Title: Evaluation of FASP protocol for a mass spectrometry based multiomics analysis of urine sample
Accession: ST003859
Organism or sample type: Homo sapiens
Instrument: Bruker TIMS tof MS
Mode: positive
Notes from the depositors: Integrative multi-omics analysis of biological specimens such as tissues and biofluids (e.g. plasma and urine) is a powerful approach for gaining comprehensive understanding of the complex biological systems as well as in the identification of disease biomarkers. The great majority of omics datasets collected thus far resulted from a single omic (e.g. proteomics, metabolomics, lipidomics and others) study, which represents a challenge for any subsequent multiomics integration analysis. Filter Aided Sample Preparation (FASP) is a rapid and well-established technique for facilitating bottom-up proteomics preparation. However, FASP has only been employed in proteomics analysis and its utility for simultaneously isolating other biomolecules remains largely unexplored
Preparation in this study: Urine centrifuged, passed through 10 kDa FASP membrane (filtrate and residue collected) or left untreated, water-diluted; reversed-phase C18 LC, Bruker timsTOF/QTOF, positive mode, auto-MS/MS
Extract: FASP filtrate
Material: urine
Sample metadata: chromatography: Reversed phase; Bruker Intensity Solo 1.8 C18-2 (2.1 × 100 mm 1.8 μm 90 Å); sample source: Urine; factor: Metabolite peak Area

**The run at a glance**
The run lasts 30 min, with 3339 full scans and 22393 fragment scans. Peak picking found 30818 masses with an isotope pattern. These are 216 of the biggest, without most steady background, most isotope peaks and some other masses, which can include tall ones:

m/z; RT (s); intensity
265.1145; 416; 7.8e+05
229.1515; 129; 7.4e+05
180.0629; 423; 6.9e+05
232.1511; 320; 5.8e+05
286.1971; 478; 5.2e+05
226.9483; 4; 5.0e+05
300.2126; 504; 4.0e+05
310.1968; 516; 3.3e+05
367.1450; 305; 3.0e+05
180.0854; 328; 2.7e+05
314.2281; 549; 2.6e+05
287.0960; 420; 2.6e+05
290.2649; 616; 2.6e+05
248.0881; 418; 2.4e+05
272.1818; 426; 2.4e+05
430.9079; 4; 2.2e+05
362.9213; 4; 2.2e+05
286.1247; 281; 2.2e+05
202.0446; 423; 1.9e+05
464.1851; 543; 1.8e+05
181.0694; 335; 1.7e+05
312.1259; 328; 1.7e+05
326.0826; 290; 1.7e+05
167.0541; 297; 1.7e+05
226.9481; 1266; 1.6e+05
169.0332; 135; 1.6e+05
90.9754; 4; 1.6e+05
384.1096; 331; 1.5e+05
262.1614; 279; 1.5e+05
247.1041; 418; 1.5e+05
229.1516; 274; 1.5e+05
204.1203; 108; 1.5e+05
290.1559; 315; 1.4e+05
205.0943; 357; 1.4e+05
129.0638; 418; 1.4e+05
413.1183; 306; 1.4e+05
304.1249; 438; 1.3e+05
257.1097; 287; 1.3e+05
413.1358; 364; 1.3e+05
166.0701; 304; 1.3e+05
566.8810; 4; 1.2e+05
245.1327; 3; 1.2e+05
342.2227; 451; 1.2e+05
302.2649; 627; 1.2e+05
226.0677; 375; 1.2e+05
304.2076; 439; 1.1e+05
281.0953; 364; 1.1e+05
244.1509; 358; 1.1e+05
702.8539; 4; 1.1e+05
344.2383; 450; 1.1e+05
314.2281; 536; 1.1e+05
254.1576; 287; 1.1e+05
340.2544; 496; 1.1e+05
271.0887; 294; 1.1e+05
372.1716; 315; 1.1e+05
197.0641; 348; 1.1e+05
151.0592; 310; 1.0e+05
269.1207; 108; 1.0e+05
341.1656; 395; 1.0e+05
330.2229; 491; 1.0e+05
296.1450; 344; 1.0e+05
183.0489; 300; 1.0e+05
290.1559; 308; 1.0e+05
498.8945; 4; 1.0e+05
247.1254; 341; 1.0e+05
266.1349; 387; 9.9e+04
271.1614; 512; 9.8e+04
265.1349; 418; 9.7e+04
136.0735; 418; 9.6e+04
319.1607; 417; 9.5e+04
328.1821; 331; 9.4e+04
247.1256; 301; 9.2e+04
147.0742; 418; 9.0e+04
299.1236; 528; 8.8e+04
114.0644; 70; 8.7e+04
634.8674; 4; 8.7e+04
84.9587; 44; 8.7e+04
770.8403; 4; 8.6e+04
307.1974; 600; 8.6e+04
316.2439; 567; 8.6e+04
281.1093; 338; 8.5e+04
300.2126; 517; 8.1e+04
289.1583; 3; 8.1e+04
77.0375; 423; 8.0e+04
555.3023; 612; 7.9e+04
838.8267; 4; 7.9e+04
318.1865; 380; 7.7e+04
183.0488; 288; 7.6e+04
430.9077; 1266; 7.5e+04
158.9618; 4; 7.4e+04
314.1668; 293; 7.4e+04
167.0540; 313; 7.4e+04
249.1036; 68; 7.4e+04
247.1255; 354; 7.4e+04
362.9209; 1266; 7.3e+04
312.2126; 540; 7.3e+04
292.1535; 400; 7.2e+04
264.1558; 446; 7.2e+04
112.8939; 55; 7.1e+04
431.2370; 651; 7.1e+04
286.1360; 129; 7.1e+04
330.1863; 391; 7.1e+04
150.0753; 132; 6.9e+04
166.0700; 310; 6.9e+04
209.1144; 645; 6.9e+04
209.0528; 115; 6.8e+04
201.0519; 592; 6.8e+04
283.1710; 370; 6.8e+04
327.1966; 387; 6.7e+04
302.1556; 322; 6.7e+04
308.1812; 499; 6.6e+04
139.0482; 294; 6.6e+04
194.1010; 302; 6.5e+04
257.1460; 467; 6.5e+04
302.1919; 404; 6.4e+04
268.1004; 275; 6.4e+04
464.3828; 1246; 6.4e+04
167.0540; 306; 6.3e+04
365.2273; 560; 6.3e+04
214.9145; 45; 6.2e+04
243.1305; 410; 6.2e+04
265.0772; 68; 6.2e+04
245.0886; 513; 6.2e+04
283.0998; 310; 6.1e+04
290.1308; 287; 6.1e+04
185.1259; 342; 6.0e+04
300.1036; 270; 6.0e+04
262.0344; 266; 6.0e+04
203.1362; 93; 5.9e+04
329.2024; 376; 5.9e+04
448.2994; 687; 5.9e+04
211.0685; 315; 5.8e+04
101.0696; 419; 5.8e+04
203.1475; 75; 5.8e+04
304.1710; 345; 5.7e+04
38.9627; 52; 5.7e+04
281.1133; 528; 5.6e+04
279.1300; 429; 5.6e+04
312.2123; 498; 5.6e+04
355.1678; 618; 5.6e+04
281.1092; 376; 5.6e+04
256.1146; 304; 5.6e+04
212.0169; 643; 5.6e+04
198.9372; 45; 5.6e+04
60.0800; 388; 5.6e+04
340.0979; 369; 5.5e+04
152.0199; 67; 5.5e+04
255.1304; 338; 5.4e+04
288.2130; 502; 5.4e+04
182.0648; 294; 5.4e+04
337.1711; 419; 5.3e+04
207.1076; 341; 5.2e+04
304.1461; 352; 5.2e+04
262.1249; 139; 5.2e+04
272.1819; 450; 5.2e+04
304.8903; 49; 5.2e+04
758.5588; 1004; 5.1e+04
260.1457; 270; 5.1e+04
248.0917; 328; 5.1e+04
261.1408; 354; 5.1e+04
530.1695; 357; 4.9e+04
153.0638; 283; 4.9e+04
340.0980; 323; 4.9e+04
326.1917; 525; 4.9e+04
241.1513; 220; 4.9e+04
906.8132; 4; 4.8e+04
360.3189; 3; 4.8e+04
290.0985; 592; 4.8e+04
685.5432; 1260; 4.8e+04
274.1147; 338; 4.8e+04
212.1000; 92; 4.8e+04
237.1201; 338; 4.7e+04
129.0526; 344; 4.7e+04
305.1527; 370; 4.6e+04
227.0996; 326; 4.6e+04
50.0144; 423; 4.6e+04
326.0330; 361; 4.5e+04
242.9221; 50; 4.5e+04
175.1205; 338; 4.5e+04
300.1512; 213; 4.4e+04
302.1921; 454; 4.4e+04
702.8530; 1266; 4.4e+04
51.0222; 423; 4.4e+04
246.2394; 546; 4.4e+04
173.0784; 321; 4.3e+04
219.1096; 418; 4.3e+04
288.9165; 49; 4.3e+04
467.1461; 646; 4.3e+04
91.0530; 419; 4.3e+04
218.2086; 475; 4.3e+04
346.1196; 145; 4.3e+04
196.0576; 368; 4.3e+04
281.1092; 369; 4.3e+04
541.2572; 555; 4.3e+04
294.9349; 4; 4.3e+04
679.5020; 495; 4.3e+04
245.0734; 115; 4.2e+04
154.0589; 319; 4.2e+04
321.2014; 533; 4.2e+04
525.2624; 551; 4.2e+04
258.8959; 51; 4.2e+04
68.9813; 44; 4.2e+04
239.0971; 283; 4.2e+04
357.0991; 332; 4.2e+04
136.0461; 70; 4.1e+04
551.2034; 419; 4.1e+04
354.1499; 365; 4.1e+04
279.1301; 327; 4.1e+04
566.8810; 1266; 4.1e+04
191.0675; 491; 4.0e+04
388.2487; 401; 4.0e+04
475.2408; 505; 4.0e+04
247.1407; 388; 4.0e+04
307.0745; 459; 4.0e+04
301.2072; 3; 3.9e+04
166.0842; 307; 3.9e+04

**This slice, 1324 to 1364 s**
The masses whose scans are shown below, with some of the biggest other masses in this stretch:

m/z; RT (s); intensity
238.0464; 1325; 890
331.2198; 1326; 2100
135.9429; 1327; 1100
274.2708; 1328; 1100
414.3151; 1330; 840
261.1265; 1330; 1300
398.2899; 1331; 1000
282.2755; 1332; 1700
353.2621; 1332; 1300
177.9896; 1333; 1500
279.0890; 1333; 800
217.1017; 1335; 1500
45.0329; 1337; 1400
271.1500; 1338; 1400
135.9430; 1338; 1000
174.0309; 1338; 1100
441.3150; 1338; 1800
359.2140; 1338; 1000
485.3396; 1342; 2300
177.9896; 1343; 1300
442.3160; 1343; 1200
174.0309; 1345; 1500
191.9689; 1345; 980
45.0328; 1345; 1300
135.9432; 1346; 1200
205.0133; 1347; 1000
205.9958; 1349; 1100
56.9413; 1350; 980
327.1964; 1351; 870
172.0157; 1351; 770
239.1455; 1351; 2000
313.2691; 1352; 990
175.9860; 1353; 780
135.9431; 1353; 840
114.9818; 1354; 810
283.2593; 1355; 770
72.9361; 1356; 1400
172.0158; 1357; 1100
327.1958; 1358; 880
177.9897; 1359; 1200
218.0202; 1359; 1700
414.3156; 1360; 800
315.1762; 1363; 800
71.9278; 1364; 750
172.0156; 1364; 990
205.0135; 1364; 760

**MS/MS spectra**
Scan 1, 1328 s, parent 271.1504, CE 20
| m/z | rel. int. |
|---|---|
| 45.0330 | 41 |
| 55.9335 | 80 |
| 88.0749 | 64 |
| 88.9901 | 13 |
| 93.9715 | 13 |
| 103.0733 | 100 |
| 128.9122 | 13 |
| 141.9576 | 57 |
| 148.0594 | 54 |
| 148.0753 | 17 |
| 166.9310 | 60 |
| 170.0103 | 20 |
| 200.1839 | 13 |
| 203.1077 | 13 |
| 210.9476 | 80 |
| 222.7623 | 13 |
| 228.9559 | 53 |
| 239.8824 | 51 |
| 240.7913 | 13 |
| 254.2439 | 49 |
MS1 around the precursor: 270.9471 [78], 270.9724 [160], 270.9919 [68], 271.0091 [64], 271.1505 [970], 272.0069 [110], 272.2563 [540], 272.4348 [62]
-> Low-mass fragments fit 88.0749 C4H10NO+, 45.0330 C2H5O+. No formula scored well. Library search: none.

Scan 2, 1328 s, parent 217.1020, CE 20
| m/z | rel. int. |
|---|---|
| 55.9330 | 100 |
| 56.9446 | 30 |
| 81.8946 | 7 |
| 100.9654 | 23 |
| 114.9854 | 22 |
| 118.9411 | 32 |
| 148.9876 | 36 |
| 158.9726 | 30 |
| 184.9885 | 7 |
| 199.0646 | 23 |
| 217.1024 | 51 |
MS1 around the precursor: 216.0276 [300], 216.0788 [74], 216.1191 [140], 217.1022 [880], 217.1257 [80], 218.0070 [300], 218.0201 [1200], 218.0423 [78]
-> Reads as inorganic or metal-containing ion. This scan alone may not settle the call. (p = 0.78)

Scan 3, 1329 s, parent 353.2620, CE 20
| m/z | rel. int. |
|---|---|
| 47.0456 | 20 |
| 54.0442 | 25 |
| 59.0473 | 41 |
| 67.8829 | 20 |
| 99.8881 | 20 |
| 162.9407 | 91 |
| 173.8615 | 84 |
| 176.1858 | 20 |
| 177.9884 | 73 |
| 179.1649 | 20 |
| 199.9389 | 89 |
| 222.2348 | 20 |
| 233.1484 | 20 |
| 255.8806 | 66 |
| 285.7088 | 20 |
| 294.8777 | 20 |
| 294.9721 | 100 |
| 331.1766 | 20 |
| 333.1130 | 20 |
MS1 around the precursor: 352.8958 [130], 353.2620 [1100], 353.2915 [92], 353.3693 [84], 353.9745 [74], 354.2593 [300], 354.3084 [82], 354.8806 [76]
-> Ion formula probably C21H37O4+. Another ion of the same compound would help confirm this. Some main peaks are unassigned, so the spectrum may be mixed.

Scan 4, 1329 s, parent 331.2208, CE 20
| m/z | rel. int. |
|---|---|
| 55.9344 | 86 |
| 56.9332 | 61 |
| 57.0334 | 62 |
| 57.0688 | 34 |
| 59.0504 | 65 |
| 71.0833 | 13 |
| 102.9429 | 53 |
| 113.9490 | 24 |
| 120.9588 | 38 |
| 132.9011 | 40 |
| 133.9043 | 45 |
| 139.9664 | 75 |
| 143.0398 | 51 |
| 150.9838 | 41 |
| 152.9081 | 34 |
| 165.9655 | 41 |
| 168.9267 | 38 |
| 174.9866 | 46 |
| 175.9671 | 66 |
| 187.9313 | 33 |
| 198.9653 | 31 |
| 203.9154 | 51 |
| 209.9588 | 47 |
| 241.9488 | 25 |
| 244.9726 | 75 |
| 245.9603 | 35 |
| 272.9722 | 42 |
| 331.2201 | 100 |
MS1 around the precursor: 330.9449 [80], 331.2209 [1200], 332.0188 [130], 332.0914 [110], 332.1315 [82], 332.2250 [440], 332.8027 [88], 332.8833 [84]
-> Ion formula probably C16H31N2O5+. This spectrum alone may not be enough to confirm it. Some main peaks are unassigned, so the spectrum may be mixed.

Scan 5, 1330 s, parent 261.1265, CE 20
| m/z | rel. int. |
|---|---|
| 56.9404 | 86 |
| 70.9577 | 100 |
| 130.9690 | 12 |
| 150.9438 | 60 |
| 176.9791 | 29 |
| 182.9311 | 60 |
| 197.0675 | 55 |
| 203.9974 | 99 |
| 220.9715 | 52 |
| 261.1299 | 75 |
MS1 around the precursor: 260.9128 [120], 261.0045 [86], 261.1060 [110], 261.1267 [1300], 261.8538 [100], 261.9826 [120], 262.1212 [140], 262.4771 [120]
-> Ion formula probably C10H22NaO6+. Another ion of the same compound would help confirm this. Some main peaks are unassigned, so the spectrum may be mixed.

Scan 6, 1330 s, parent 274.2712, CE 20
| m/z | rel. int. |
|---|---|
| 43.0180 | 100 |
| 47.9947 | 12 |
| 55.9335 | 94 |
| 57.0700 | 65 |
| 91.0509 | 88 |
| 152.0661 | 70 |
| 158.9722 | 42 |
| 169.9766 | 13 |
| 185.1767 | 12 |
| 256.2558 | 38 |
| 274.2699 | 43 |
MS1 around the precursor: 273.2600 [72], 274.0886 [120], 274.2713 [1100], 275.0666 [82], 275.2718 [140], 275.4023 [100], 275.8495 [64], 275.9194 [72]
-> Low-mass fragments fit 57.0700 C4H9+, 43.0180 C2H3O+. No formula scored well. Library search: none.

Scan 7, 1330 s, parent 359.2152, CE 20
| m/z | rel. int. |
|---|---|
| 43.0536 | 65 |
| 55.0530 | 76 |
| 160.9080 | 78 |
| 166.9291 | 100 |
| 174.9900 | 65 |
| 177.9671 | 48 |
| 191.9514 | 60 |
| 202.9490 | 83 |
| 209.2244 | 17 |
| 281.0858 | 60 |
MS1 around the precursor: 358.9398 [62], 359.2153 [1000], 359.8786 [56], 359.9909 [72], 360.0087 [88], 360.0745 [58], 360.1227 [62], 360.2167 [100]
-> Low-mass fragments fit 55.0530 C4H7+, 43.0536 C3H7+. No formula scored well. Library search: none.

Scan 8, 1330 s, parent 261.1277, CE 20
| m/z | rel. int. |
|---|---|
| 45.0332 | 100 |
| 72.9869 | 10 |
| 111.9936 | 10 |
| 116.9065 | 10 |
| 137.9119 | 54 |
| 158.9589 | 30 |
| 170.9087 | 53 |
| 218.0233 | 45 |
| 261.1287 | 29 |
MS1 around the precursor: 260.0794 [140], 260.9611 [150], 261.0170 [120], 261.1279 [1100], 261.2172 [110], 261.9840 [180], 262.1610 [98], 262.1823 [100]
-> The ion is C10H22NaO6+. Another ion of the same compound would help confirm this. Some main peaks are unassigned, so the spectrum may be mixed.

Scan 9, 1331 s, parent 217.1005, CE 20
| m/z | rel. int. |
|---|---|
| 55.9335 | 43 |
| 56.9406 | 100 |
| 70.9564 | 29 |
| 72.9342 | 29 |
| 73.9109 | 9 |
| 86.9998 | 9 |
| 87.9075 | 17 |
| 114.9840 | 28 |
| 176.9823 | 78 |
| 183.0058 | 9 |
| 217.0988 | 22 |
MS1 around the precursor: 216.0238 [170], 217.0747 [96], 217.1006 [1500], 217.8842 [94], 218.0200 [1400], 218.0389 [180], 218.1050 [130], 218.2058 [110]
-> Reads as inorganic or metal-containing ion. This scan alone may not settle the call. (p = 0.71)

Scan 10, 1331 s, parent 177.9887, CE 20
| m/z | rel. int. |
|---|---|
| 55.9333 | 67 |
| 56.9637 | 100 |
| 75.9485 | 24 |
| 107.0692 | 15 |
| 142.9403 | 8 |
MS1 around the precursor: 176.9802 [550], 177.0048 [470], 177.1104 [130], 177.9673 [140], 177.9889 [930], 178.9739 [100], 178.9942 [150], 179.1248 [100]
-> Reads as inorganic or metal-containing ion. (p = 0.65)

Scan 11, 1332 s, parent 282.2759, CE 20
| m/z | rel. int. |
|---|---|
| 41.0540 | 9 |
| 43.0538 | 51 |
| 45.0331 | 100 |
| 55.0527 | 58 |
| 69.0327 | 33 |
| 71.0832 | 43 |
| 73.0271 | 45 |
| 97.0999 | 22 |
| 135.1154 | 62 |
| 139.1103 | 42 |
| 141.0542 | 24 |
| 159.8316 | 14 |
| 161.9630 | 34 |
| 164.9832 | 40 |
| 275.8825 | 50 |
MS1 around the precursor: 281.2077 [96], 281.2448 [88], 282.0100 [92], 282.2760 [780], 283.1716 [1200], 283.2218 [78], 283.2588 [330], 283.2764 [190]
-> The ion is C18H36NO+. This scan alone may not settle the call. (p = 0.90).
Peaks: 43.0538 = C3H7+; 45.0331 = C2H5O+; 55.0527 = C4H7+; 69.0327 = C4H5O+; 97.0999 = C7H13+; 135.1154 = C10H15+; 139.1103 = C9H15O+

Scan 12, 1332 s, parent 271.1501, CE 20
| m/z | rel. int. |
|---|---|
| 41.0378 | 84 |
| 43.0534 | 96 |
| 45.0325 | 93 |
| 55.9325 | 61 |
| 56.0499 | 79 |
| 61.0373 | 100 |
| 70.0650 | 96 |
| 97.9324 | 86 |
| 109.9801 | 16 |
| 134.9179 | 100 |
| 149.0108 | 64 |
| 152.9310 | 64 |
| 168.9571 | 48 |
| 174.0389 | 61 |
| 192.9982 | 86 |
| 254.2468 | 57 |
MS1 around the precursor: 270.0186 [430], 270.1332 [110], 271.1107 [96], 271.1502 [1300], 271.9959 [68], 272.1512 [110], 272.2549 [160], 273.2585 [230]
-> Low-mass fragments fit 70.0650 C4H8N+, 56.0499 C3H6N+, 45.0325 C2H5O+, 43.0534 C3H7+, 41.0378 C3H5+. No formula scored well. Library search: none.

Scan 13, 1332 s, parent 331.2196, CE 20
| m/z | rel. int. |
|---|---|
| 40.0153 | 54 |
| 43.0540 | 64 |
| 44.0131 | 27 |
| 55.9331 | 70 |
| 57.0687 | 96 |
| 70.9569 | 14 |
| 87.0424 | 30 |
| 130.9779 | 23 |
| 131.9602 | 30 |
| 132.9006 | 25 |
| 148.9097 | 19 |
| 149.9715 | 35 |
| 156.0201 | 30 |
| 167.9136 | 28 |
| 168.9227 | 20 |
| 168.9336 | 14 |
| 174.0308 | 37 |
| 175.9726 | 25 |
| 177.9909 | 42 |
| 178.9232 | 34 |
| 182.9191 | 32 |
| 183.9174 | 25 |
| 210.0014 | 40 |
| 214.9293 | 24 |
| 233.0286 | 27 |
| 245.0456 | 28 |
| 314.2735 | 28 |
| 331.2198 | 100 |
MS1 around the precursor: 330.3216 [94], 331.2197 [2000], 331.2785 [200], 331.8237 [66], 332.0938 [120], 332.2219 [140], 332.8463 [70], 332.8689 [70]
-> Low-mass fragments fit 87.0424 C4H7O2+, 57.0687 C4H9+, 43.0540 C3H7+. No formula scored well. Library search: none.

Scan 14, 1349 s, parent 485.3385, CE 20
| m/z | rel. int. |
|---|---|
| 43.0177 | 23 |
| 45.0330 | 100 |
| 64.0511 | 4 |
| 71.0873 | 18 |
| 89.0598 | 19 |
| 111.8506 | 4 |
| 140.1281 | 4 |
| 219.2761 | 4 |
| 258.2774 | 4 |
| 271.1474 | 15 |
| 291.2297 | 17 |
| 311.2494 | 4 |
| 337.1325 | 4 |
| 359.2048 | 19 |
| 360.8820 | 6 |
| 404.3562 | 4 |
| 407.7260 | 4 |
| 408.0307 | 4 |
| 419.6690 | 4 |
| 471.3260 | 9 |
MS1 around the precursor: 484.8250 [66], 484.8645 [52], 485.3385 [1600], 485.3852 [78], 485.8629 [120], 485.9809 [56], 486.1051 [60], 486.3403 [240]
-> Low-mass fragments fit 89.0598 C4H9O2+, 45.0330 C2H5O+, 43.0177 C2H3O+. No formula scored well. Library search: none.

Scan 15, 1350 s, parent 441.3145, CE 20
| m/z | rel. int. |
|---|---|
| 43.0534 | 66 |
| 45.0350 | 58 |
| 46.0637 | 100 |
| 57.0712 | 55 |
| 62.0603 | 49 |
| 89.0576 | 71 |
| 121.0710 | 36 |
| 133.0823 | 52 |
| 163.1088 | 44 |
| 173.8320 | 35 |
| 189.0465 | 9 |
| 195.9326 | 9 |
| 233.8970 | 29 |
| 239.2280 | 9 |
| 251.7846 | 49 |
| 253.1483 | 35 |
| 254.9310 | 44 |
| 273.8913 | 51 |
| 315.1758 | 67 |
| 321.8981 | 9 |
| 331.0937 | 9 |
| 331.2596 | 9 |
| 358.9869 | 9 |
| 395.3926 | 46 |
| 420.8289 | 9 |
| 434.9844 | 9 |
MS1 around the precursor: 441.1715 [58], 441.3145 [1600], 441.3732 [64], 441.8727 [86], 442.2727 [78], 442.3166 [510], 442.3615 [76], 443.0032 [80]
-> Low-mass fragments fit 89.0576 C4H9O2+, 62.0603 C2H8NO+, 57.0712 C4H9+, 46.0637 C2H8N+, 45.0350 C2H5O+, 43.0534 C3H7+. No formula scored well. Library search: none.

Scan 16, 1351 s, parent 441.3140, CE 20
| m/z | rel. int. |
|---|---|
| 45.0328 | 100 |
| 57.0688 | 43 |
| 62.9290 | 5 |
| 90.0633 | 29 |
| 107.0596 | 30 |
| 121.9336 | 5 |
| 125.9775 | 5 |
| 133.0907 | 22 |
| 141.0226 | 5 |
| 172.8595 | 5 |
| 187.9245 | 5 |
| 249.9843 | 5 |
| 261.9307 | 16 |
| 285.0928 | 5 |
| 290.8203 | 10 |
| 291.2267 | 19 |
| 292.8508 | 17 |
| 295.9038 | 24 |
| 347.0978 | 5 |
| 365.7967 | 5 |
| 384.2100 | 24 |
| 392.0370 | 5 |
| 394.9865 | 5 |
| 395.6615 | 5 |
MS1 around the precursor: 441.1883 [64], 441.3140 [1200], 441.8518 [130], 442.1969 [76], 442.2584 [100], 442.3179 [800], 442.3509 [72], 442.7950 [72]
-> Low-mass fragments fit 57.0688 C4H9+, 45.0328 C2H5O+. No formula scored well. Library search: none.

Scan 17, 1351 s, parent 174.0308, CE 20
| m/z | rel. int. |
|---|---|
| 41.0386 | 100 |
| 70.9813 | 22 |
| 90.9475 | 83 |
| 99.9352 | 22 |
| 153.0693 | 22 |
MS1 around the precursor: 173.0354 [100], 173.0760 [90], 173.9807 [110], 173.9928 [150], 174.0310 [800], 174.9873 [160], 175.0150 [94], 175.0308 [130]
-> Ion formula probably C5H8N3O2S+. This scan alone may not settle the call. Some main peaks are unassigned, so the spectrum may be mixed.

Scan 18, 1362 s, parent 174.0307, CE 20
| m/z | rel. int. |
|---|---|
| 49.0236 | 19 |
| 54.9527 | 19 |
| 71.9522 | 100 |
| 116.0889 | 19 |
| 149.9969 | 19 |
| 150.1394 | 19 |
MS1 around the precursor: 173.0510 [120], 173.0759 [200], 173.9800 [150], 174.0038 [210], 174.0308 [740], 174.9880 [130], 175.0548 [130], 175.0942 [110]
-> Ion formula probably C5H8N3O2S+. This scan alone may not settle the call. Some main peaks are unassigned, so the spectrum may be mixed.

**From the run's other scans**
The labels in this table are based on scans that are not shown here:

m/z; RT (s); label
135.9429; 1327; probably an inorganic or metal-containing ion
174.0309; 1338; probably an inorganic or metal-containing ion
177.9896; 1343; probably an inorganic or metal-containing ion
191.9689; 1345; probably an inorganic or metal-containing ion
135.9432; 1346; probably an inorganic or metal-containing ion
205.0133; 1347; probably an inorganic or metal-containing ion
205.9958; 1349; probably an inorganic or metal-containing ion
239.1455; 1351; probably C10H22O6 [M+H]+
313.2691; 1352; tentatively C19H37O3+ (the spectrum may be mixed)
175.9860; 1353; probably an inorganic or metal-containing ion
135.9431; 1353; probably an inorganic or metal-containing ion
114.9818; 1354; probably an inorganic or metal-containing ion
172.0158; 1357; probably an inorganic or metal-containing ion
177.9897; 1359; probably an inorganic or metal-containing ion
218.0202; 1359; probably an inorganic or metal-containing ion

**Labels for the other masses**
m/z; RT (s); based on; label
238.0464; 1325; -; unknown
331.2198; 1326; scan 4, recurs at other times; tentatively C16H31N2O5+ (the spectrum may be mixed) (perhaps background, or a peak's tail)
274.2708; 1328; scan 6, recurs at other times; unknown (perhaps background, or a peak's tail)
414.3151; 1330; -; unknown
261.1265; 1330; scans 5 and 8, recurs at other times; tentatively C10H22NaO6+ (the spectrum may be mixed) (perhaps background, or a peak's tail)
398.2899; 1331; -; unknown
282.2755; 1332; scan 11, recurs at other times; probably C18H36NO+ (perhaps background, or a peak's tail)
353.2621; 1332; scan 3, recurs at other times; tentatively C21H37O4+ (the spectrum may be mixed) (perhaps background, or a peak's tail)
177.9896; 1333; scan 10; probably an inorganic or metal-containing ion
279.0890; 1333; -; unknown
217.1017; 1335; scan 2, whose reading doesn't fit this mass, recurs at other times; unknown (perhaps background, or a peak's tail)
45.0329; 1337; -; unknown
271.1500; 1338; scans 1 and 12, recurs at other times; unknown (perhaps background, or a peak's tail)
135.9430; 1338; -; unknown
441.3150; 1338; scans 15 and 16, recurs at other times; unknown (perhaps background, or a peak's tail)
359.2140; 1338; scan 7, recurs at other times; unknown (perhaps background, or a peak's tail)
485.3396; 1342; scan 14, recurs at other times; unknown (perhaps background, or a peak's tail)
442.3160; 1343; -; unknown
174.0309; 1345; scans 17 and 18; tentatively C5H8N3O2S+ (the spectrum may be mixed)
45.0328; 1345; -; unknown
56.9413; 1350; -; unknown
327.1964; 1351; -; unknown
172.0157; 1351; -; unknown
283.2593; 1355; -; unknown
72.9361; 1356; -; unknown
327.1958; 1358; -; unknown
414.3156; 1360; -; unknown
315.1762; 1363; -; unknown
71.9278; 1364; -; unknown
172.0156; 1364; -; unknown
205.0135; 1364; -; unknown